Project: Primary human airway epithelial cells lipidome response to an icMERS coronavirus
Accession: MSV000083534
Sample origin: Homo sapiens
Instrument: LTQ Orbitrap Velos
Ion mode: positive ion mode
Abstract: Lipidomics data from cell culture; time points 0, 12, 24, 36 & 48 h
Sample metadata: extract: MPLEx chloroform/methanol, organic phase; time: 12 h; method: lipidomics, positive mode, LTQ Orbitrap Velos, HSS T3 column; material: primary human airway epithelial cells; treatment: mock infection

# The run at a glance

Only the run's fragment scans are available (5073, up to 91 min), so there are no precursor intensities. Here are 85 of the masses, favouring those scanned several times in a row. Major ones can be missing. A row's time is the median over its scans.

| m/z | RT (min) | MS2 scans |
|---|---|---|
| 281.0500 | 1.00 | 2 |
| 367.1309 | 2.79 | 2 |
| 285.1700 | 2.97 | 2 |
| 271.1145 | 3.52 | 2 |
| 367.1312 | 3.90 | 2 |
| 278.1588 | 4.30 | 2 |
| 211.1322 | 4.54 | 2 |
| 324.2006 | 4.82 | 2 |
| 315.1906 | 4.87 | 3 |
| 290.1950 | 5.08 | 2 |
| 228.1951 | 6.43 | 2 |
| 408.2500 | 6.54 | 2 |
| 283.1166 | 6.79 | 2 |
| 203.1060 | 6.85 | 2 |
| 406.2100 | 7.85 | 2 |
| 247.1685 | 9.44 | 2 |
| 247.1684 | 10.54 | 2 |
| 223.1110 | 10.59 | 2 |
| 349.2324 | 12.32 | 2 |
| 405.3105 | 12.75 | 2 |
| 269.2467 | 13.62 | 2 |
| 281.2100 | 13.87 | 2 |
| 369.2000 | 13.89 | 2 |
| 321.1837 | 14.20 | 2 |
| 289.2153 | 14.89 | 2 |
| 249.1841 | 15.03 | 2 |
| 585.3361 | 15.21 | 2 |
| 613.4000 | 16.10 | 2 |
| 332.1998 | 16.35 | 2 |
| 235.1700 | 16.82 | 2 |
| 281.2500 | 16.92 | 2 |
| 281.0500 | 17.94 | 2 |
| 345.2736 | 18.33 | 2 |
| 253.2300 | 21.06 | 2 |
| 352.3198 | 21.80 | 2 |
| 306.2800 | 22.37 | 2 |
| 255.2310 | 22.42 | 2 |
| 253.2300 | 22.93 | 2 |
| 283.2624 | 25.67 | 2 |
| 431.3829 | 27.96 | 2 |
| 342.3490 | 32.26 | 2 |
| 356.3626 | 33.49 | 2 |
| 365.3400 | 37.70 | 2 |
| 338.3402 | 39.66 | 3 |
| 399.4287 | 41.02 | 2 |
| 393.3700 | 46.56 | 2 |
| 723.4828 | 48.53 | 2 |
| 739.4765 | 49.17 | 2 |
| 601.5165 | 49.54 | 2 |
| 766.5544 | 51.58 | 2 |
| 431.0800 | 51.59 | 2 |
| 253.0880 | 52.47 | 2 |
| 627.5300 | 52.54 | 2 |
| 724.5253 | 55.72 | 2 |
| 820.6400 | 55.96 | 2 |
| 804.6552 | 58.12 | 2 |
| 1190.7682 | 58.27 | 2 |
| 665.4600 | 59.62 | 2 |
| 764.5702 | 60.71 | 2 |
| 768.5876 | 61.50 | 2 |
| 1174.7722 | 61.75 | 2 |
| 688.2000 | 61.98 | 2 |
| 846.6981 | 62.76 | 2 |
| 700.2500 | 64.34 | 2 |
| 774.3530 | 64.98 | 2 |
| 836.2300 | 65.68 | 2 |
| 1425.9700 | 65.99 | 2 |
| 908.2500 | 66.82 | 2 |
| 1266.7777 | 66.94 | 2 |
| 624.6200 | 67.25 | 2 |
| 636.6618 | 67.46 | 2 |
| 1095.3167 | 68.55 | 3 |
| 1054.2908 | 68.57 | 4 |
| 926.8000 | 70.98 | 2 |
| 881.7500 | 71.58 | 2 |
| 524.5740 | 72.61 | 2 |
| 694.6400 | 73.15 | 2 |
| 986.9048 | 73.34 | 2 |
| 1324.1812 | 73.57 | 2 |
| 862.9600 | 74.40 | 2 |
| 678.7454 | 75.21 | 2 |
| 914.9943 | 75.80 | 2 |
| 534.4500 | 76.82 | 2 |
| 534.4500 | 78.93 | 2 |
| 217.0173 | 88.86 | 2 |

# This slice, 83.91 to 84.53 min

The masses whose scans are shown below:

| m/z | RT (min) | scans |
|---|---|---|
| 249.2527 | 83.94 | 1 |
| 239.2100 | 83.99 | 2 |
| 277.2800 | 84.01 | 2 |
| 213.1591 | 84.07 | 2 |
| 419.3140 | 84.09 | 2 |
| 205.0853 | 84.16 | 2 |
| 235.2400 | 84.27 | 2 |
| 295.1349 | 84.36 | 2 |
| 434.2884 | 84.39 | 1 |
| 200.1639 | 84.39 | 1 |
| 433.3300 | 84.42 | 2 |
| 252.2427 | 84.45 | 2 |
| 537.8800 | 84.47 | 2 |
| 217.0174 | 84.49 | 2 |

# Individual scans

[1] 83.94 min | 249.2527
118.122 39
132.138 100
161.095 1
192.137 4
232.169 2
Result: Fragments with one fitting formula: 132.138 C7H18NO+, 118.122 C6H16NO+.

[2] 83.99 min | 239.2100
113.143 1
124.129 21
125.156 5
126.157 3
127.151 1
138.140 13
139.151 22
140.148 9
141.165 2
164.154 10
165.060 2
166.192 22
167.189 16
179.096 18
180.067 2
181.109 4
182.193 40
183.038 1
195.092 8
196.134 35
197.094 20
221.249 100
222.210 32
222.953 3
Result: The ion is C14H27N2O+. This scan alone may not settle the call. Much of the strong signal is not assigned to this ion.

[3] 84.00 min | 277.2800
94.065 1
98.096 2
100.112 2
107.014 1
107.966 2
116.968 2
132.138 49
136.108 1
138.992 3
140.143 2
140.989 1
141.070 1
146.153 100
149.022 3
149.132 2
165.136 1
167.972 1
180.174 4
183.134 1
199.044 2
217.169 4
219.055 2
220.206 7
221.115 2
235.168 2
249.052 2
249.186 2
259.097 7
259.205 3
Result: No confident match or formula.

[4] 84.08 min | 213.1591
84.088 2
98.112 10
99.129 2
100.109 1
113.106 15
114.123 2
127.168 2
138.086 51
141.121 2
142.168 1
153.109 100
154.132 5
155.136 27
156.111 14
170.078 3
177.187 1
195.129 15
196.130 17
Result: Best ion formula, uncertain: C11H21N2O2+. Much of the strong signal is not assigned to this ion.

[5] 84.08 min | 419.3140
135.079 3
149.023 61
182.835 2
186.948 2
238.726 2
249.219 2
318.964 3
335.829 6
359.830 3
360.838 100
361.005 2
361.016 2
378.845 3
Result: Ion C26H43O4+, likely [M+H]+ of C26H42O4; structure open. Much of the strong signal is not assigned to this ion.

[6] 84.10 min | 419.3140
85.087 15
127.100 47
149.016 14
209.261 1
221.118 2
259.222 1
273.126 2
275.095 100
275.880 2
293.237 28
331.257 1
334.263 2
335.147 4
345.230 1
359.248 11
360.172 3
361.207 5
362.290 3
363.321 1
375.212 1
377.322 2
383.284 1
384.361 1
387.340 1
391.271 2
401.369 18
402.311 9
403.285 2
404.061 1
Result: Best ion formula, uncertain: C26H43O4+. This scan alone may not settle the call. Much of the strong signal is not assigned to this ion.

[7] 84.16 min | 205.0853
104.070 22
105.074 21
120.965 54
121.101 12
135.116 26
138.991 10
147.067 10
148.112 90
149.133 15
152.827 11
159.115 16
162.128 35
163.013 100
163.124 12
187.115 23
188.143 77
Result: Fragments with one fitting formula: 121.101 C9H13+.

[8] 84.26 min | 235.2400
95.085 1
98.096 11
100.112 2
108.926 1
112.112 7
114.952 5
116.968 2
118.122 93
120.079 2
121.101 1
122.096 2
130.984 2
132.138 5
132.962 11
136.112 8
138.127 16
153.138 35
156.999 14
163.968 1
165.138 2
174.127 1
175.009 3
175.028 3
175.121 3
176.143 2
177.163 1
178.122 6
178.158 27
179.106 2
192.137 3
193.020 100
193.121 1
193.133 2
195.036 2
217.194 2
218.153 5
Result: Possibly a dimer of the ion at 118.122.

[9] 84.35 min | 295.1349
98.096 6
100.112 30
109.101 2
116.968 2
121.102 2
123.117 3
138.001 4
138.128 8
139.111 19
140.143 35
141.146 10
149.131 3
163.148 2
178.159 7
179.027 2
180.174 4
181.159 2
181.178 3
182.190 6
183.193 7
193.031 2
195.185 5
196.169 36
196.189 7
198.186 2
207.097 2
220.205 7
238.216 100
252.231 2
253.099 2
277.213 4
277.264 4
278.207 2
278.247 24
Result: No confident match or formula.

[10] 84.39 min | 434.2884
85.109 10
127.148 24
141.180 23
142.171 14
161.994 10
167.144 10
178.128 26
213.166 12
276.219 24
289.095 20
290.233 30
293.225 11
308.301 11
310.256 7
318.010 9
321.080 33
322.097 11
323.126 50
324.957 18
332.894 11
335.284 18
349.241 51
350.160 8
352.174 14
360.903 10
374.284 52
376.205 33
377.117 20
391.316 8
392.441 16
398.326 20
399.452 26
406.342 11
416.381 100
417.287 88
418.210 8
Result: Best ion formula, uncertain: C25H40NO5+. Much of the strong signal is not assigned to this ion.

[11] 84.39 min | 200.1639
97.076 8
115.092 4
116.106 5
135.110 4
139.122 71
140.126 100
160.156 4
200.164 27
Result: Best ion formula, uncertain: C11H22NO2+. This scan alone may not settle the call.

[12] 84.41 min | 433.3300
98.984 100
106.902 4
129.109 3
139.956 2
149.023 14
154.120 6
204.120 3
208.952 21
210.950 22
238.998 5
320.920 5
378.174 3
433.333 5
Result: Best ion formula, uncertain: C27H45O4+. This scan alone may not settle the call. Much of the strong signal is not assigned to this ion.

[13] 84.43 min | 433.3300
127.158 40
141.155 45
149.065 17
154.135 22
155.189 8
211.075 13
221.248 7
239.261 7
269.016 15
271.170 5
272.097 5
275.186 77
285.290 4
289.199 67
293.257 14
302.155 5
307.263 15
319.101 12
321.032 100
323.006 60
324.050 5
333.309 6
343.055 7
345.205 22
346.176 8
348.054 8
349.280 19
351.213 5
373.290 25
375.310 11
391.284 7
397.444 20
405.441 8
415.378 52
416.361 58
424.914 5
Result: Best ion formula, uncertain: C27H45O4+. This scan alone may not settle the call. Much of the strong signal is not assigned to this ion.

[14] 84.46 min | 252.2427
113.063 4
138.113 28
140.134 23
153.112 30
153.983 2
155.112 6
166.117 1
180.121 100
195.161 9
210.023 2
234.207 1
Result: The ion is C15H30N3+. This scan alone may not settle the call. Much of the strong signal is not assigned to this ion.

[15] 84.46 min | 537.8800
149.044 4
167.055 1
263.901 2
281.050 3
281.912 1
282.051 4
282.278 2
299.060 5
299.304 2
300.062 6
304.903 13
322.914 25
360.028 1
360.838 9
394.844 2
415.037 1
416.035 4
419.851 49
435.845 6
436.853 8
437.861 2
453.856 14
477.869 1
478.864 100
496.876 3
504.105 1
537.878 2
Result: Likely inorganic or metal-containing ion. Confidence 0.80.

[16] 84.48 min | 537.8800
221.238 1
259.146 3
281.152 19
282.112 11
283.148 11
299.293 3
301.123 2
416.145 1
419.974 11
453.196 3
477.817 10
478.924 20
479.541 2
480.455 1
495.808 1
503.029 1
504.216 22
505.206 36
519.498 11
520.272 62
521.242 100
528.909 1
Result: Likely inorganic or metal-containing ion. This scan alone may not settle the call. Confidence 0.78.

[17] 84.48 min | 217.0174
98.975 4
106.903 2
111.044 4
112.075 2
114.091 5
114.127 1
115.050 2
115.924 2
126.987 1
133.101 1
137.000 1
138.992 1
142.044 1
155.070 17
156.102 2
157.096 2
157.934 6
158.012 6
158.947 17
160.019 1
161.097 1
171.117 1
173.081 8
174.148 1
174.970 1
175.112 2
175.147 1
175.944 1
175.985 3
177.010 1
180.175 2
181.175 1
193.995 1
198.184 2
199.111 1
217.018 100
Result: Fragments with one fitting formula: 111.044 C6H7O2+.

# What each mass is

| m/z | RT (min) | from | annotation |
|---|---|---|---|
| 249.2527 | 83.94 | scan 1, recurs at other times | unlabelled (perhaps background, or a peak's tail) |
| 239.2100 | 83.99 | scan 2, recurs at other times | probably C14H27N2O+ (the spectrum may be mixed) (perhaps background, or a peak's tail) |
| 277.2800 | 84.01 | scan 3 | unlabelled |
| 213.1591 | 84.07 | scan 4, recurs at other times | tentatively C11H21N2O2+ (the spectrum may be mixed) (perhaps background, or a peak's tail) |
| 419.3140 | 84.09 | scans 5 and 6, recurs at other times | probably C26H42O4 [M+H]+ (the spectrum may be mixed) (perhaps background, or a peak's tail) |
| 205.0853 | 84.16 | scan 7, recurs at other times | unlabelled (perhaps background, or a peak's tail) |
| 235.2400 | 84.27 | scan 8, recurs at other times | unlabelled (perhaps background, or a peak's tail) |
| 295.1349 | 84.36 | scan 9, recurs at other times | unlabelled (perhaps background, or a peak's tail) |
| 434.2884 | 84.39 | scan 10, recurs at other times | tentatively C25H40NO5+ (the spectrum may be mixed) (perhaps background, or a peak's tail) |
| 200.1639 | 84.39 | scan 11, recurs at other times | tentatively C11H22NO2+ (perhaps background, or a peak's tail) |
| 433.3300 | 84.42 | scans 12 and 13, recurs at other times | tentatively C27H45O4+ (the spectrum may be mixed) (perhaps background, or a peak's tail) |
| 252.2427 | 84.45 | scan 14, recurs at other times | probably C15H30N3+ (the spectrum may be mixed) (perhaps background, or a peak's tail) |
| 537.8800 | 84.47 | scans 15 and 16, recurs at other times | probably an inorganic or metal-containing ion (perhaps background, or a peak's tail) |
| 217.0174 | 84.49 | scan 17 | unlabelled |